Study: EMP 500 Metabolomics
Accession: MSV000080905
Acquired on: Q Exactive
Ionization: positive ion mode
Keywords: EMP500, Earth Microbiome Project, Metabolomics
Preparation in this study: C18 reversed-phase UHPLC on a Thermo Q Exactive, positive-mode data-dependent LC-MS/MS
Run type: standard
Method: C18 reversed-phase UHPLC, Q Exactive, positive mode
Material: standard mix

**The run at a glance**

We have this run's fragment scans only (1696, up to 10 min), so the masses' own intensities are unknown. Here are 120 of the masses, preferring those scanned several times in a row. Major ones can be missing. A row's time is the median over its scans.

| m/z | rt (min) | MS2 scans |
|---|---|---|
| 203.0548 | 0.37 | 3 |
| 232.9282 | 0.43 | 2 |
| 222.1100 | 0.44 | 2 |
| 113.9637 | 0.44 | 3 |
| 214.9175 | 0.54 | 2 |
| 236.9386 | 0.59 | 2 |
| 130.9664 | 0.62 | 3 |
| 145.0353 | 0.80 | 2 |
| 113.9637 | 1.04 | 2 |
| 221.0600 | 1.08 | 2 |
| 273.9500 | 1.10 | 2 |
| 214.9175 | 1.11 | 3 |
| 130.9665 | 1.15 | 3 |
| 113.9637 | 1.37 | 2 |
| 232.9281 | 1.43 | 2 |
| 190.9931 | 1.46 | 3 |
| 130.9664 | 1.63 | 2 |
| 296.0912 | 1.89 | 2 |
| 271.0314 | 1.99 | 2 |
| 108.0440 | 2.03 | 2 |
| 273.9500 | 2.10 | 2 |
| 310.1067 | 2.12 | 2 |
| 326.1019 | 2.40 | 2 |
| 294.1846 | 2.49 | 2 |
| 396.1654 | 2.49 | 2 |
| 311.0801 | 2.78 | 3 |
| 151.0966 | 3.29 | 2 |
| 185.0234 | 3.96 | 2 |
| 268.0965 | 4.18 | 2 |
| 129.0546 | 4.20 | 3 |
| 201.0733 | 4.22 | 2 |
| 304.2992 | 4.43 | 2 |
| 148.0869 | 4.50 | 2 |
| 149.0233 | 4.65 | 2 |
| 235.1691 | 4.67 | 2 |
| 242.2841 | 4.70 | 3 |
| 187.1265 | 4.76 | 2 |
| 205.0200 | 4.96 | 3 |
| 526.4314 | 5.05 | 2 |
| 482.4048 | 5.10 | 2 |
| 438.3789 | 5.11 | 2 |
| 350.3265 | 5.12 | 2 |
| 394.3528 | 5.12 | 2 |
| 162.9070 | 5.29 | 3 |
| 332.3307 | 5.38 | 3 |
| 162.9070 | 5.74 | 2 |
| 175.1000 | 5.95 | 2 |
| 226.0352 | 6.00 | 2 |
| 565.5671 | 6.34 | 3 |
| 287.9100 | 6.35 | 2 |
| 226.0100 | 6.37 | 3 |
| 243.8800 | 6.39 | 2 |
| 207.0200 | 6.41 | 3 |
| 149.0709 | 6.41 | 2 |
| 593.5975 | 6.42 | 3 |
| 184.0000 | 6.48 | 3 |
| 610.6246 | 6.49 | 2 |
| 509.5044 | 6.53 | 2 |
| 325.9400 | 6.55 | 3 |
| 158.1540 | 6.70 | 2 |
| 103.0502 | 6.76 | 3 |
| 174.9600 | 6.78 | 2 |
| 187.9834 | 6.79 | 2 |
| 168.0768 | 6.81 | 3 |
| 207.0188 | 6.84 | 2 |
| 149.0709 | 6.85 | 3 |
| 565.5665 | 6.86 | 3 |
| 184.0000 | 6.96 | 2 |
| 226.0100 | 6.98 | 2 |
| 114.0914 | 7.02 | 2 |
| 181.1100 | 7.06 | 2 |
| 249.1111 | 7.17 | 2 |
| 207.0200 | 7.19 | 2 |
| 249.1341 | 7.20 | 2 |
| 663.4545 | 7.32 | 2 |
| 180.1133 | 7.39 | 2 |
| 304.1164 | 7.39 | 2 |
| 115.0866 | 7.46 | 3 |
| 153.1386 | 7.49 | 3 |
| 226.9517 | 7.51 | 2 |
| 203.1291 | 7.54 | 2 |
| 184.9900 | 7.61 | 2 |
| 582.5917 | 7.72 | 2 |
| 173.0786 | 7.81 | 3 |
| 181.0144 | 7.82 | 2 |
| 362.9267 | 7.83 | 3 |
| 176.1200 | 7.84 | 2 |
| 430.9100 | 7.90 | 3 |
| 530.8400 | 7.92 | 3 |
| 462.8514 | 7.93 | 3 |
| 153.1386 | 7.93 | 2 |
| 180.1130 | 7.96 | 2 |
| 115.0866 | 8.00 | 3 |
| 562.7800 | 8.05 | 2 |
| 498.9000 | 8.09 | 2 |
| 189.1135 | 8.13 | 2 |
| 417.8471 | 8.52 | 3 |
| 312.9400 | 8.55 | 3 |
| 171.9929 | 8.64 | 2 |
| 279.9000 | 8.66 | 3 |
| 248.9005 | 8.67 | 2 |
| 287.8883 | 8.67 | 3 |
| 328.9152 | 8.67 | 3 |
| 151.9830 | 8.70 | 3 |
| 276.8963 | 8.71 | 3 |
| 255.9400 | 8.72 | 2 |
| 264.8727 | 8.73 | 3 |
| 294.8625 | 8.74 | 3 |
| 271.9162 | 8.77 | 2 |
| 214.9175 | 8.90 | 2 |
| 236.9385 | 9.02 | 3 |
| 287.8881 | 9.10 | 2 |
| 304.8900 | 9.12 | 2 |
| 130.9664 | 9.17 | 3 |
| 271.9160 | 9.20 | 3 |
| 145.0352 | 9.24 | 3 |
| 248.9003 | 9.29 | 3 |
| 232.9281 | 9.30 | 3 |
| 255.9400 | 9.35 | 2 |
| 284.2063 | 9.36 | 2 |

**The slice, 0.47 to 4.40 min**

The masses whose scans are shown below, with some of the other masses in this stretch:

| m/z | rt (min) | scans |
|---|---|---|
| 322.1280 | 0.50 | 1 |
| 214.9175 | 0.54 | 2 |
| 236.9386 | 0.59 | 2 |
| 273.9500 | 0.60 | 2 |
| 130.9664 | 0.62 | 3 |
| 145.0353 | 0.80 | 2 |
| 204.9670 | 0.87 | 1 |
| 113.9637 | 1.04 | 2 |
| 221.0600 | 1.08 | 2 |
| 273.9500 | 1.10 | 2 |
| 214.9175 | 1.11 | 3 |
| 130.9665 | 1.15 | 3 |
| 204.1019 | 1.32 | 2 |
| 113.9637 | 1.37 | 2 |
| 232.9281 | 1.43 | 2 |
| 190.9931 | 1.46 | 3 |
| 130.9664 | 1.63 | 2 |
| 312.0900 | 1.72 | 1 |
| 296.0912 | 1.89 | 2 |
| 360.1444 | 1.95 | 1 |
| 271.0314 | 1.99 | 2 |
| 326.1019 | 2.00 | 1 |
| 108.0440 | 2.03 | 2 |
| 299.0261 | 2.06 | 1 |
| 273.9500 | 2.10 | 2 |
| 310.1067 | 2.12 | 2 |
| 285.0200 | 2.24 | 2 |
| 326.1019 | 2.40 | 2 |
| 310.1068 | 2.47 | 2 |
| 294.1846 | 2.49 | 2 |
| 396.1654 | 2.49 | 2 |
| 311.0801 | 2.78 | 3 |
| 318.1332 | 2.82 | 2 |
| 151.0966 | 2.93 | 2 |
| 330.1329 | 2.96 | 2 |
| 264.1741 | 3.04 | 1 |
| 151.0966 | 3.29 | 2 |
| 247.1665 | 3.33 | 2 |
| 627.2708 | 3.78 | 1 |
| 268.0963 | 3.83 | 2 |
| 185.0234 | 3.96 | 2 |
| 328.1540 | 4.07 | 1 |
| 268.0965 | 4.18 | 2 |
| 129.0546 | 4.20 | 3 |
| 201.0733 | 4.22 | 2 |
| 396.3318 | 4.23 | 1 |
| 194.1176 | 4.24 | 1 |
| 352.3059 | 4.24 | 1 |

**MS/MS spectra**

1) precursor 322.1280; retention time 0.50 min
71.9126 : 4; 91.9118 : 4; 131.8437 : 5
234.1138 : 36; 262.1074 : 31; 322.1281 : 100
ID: The ion is C16H20NO6+. (p = 0.93).
Possible structures for C16H19NO6 [M+H]+ (probability): CCC(C(=O)OC)N1C(=O)C(C)Oc2c(OC)cc(C=O)cc21, p=15%; COc1cc(C=O)cc2c1OC(C(C)C)C(=O)N2CCC(=O)O, p=5%; COC(=O)C(C)c1c(=O)[nH]c(OC)c2cc(OC)c(OC)cc12, p=4%; COC(=O)C(C)N1C(=O)C(C)(C)Oc2c(OC)cc(C=O)cc21, p=4%; CCC1Oc2c(OC)cc(C=O)cc2N(C(C)C(=O)OC)C1=O, p=4%; none of these, p=68%
Annotated peaks: 234.1138: C13H16NO3+ (loss of C3H4O3); 262.1074: C14H16NO4+ (loss of C2H4O2); 322.1281: precursor

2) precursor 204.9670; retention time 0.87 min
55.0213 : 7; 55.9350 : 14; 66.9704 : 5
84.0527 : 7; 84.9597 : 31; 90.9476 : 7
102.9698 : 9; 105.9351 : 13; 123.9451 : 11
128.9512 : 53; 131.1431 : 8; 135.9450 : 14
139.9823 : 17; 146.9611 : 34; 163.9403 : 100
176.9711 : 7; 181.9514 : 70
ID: Likely inorganic or metal-containing ion. (p = 0.80)

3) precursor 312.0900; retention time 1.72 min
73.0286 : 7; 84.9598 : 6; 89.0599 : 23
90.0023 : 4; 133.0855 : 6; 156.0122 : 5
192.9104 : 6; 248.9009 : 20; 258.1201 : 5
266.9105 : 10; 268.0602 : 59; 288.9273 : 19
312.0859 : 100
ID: Fragments with one fitting formula: 89.0599 C4H9O2+, 73.0286 C3H5O2+. Possible markers: 89.0599 (polyethylene glycol unit).

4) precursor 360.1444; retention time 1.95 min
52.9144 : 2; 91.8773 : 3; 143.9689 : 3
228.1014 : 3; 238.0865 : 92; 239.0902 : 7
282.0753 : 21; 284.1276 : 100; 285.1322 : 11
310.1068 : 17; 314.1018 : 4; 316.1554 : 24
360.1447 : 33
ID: Likely formula C19H21NO6 ([M+H]+, ion C19H22NO6+). (p = 0.97).
Annotated peaks: 238.0865: C15H12NO2+ (loss of C4H10O4); 282.0753: C16H12NO4+; 284.1276: C17H18NO3+ (loss of C2H4O3); 310.1068: C18H16NO4+; 314.1018: C17H16NO5+ (loss of C2H6O); 316.1554: C18H22NO4+ (loss of CO2); 360.1447: precursor

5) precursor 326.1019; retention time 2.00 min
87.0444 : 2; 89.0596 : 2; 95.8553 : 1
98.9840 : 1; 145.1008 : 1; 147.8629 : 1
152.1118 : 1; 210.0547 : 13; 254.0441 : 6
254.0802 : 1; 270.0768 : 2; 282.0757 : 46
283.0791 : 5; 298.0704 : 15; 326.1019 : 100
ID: The ion is C18H16NO5+. (p = 0.95).
Annotated peaks: 210.0547: C13H8NO2+ (loss of C5H8O3); 254.0441: C14H8NO4+ (loss of C4H8O); 270.0768: C15H12NO4+ (loss of C3H4O); 282.0757: C16H12NO4+ (loss of C2H4O); 298.0704: C16H12NO5+ (loss of C2H4); 326.1019: precursor

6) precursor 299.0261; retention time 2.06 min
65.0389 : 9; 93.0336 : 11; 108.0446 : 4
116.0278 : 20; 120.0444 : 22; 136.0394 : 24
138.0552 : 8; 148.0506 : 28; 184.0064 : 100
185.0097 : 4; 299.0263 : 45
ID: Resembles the [M+H]+ spectrum of sulfamethizole (Cc1nnc(NS(=O)(=O)c2ccc(N)cc2)s1, m/z 271.0318); the precursor differs by +CO. 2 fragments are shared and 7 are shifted. Likely C10H10N4O3S2, observed as [M+H]+. The link is tentative.
Annotated peaks: 65.0389: C5H5+; 93.0336: C6H5O+; 108.0446: C6H6NO+ (loss of C4H5N3O2S2); 116.0278: C3H6N3S+ (loss of C7H5NO3S); 120.0444: C7H6NO+ (loss of C3H5N3O2S2); 136.0394: C7H6NO2+ (loss of C3H5N3OS2); 138.0552: C7H8NO2+ (loss of C3H3N3OS2); 148.0506: C7H6N3O+ (loss of C3H5NO2S2); 184.0064: C7H6NO3S+ (loss of C3H5N3S); 299.0263: precursor

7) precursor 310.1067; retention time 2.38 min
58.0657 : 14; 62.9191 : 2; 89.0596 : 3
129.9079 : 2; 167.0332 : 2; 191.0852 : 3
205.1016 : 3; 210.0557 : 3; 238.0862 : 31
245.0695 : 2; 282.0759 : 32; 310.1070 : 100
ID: Ion formula probably C18H16NO4+. (p = 0.62).
Annotated peaks: 58.0657: C3H8N+; 167.0332: C8H7O4+ (loss of C10H9N); 191.0852: C15H11+ (loss of C3H5NO4); 205.1016: C16H13+ (loss of C2H3NO4); 210.0557: C13H8NO2+ (loss of C5H8O2); 238.0862: C15H12NO2+ (loss of C3H4O2); 282.0759: C16H12NO4+ (loss of C2H4); 310.1070: precursor

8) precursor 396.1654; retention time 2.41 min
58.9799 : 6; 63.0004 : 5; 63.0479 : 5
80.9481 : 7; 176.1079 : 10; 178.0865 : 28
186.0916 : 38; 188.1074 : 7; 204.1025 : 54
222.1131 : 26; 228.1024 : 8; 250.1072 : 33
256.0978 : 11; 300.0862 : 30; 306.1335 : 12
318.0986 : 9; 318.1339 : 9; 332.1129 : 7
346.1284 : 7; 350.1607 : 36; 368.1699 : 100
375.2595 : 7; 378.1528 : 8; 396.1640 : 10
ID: Likely formula C19H25NO8 ([M+H]+, ion C19H26NO8+). (p = 0.86).
Annotated peaks: 176.1079: C11H14NO+; 178.0865: C10H12NO2+; 186.0916: C12H12NO+; 188.1074: C12H14NO+; 204.1025: C12H14NO2+ (loss of C7H12O6); 222.1131: C12H16NO3+ (loss of C7H10O5); 228.1024: C14H14NO2+ (loss of C5H12O6); 250.1072: C13H16NO4+ (loss of C6H10O4); 300.0862: C16H14NO5+; 306.1335: C16H20NO5+ (loss of C3H6O3); 318.0986: C16H16NO6+; 318.1339: C17H20NO5+ (loss of C2H6O3); 332.1129: C17H18NO6+; 346.1284: C18H20NO6+; 350.1607: C18H24NO6+ (loss of CH2O2); 368.1699: C18H26NO7+ (loss of CO); 378.1528: C19H24NO7+ (loss of H2O); 396.1640: precursor

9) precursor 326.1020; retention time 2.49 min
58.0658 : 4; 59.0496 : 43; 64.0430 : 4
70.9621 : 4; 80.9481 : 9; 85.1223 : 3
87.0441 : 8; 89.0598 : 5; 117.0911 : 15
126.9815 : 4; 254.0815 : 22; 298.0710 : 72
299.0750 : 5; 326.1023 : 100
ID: Likely formula C18H15NO5 ([M+H]+, ion C18H16NO5+). (p = 0.77).
Annotated peaks: 58.0658: C3H8N+; 59.0496: C3H7O+; 87.0441: C4H7O2+; 254.0815: C15H12NO3+ (loss of C3H4O2); 298.0710: C16H12NO5+ (loss of C2H4); 326.1023: precursor

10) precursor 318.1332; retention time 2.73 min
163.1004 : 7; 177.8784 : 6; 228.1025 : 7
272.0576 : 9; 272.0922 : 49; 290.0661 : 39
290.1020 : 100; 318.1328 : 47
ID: Likely formula C17H19NO5 ([M+H]+, ion C17H20NO5+). (p = 0.94).
Annotated peaks: 228.1025: C14H14NO2+ (loss of C3H6O3); 272.0922: C15H14NO4+ (loss of C2H6O); 290.1020: C15H16NO5+ (loss of C2H4); 318.1328: precursor

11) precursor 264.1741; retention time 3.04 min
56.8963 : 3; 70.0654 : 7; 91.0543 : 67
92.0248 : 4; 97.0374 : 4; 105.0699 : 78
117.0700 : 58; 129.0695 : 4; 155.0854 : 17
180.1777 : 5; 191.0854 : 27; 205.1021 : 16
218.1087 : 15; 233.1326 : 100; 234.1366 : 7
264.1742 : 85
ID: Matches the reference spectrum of Nortriptyline. Formula C19H21N, ion [M+H]+, structure CNCCC=C1c2ccccc2CCc2ccccc21.
Annotated peaks: 70.0654: C4H8N+ (loss of C15H14); 91.0543: C7H7+ benzyl/tropylium; 105.0699: C8H9+ (loss of C11H13N); 117.0700: C9H9+ (loss of C10H13N); 129.0695: C10H9+ (loss of C9H13N); 155.0854: C12H11+ (loss of C7H11N); 191.0854: C15H11+ (loss of C4H11N); 205.1021: C16H13+ (*C=C1c2ccccc2CCc2ccccc21); 218.1087: C17H14+•; 233.1326: C18H17+ (loss of CH5N); 264.1742: precursor

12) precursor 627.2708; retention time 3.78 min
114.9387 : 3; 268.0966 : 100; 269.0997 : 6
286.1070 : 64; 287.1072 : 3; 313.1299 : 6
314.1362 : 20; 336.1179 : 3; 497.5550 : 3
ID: The ion is C36H39N2O8+. (p = 0.99). Likely class: Coumarins and derivatives.
Annotated peaks: 268.0966: C16H14NO3+; 286.1070: C16H16NO4+; 313.1299: C15H21O7+; 314.1362: C15H22O7+•

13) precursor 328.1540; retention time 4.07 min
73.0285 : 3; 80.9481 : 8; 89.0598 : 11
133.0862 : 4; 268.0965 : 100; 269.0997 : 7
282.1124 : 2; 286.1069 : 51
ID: Likely formula C19H21NO4 ([M+H]+, ion C19H22NO4+). (p = 0.96).
Possible structures for C19H21NO4 [M+H]+ (probability): CC(C)OC(=O)c1cc2cc3c4c(c2oc1=O)CCCN4CCC3, p=46%; CCCOC(=O)c1cc2cc3c4c(c2oc1=O)CCCN4CCC3 (in silico), p=3%; none of these, p=51%
Annotated peaks: 268.0965: C16H14NO3+ (loss of C3H8O); 286.1069: C16H16NO4+ (loss of C3H6)

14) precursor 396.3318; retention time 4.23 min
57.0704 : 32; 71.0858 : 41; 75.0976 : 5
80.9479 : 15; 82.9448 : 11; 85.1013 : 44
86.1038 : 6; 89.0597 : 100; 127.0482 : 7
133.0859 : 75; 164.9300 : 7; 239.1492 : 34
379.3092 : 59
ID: Tentatively 2-[2-[2-[2-(2-decoxyethoxy)ethoxy]ethoxy]ethoxy]ethanol, CCCCCCCCCCOCCOCCOCCOCCOCCO or a related isomer (C20H42O6, [M+NH4]+). (p = 0.50). Likely class: Organooxygen compounds.
Annotated peaks: 57.0704: C4H9+; 71.0858: C5H11+; 85.1013: C6H13+; 89.0597: C4H9O2+; 133.0859: C6H13O3+; 239.1492: C10H23O6+ (loss of C10H23N)

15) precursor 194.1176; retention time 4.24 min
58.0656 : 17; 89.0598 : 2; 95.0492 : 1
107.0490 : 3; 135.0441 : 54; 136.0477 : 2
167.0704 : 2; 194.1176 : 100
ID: Likely formula C11H16NO2 ([M]+, ion C11H16NO2+). (p = 0.88).
Possible structures for C11H16NO2 [M]+ (probability): (4-carboxyphenyl)methyl-trimethylazanium, C[N+](C)(C)Cc1ccc(C(=O)O)cc1, p=57%; (3-carboxyphenyl)methyl-trimethylazanium, C[N+](C)(C)Cc1cccc(C(=O)O)c1, p=6%; none of these, p=37%
Annotated peaks: 58.0656: C3H8N+ (loss of C8H8O2); 107.0490: C7H7O+ (loss of C4H9NO); 135.0441: C8H7O2+ (loss of C3H9N); 194.1176: precursor

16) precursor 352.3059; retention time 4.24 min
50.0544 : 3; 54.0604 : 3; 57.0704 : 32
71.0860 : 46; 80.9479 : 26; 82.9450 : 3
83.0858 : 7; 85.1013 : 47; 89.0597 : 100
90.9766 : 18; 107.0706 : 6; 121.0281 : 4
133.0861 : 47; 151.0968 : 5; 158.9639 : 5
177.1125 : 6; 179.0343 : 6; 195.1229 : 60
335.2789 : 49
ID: Tentatively 2-[2-[2-(2-decoxyethoxy)ethoxy]ethoxy]ethanol, CCCCCCCCCCOCCOCCOCCOCCO or a related isomer (C18H38O5, [M+NH4]+). (p = 0.62).
Annotated peaks: 57.0704: C4H9+; 71.0860: C5H11+; 83.0858: C6H11+; 85.1013: C6H13+; 107.0706: C4H11O3+; 151.0968: C6H15O4+; 195.1229: C8H19O5+ (loss of C10H23N); 335.2789: C18H39O5+ (loss of NH3)

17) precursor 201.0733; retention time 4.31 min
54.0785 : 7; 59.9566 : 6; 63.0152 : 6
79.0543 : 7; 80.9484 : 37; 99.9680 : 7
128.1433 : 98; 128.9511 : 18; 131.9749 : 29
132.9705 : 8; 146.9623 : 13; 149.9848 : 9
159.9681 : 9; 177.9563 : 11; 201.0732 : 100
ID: Likely inorganic or metal-containing ion. (p = 0.80)

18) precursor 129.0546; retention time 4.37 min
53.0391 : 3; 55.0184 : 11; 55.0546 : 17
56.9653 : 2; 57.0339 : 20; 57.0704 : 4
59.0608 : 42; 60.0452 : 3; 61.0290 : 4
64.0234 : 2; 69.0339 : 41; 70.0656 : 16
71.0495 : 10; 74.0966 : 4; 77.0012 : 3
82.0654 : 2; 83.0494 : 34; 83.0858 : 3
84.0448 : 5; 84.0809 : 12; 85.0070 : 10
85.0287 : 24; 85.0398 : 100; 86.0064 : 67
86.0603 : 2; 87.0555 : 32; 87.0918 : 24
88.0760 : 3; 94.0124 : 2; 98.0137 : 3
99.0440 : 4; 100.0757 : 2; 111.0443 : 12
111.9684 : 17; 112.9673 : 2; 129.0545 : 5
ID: Mass differences fit H2O to 111.0443, CH2O2 to 83.0494, C2H4O2 to 69.0339, C2H2O3 to 55.0546. Fragments with one fitting formula: 111.0443 C6H7O2+, 87.0555 C3H7N2O+, 85.0398 C3H5N2O+, 85.0287 C4H5O2+, 83.0494 C5H7O+, 71.0495 C4H7O+, 69.0339 C4H5O+, 59.0608 C2H7N2+, 57.0339 C3H5O+, 55.0546 C4H7+, 55.0184 C3H3O+.

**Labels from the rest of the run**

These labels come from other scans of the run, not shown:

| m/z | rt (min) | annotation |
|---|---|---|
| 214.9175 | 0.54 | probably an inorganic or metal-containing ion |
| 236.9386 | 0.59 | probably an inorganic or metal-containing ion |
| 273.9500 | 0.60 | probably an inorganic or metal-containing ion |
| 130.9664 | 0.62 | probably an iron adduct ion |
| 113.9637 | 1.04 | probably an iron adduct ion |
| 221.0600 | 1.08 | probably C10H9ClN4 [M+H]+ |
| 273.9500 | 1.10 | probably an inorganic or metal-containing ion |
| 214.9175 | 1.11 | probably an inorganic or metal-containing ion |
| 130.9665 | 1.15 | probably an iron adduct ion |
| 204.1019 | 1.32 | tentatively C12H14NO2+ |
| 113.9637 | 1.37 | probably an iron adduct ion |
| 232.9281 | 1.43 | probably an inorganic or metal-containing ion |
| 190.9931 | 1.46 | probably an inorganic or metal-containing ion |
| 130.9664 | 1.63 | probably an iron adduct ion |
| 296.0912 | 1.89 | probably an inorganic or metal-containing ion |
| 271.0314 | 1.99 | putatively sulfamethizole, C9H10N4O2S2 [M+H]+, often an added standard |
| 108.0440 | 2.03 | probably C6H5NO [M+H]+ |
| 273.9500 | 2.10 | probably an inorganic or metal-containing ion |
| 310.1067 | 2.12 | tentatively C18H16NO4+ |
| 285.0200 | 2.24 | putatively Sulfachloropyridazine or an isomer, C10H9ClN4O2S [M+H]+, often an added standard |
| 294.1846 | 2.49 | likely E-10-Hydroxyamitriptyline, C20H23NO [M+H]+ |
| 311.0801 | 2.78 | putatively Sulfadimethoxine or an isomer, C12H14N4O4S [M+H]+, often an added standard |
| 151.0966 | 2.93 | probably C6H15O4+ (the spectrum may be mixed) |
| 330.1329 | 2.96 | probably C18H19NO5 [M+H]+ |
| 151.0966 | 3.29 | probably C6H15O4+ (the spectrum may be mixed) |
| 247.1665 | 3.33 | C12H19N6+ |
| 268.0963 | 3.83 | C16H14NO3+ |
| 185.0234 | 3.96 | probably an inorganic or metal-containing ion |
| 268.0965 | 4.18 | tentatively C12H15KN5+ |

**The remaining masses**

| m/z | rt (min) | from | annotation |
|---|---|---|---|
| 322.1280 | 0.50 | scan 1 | C16H20NO6+ |
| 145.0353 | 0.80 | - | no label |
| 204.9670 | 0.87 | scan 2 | probably an inorganic or metal-containing ion |
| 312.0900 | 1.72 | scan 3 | no label |
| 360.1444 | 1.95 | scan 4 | probably C19H21NO6 [M+H]+ |
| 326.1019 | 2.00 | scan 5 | C18H16NO5+ |
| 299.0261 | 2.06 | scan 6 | probably C10H10N4O3S2 [M+H]+ |
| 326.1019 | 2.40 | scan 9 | probably C18H15NO5 [M+H]+ |
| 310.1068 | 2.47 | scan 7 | tentatively C18H16NO4+ |
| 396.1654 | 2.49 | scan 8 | probably C19H25NO8 [M+H]+ |
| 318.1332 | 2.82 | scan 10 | probably C17H19NO5 [M+H]+ |
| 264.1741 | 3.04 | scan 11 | putatively Nortriptyline, C19H21N [M+H]+ |
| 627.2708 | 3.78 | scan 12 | C36H39N2O8+ |
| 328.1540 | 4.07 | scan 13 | probably C19H21NO4 [M+H]+ |
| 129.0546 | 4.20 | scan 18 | no label |
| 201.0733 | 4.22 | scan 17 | probably an inorganic or metal-containing ion |
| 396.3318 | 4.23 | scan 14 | tentatively 2-[2-[2-[2-(2-decoxyethoxy)ethoxy]ethoxy]ethoxy]ethanol or an isomer, C20H42O6 [M+NH4]+, usually a lab contaminant |
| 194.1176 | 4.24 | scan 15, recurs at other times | probably C11H16NO2 [M]+ (perhaps background, or a peak's tail) |
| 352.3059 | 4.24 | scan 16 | tentatively 2-[2-[2-(2-decoxyethoxy)ethoxy]ethoxy]ethanol or an isomer, C18H38O5 [M+NH4]+, usually a lab contaminant |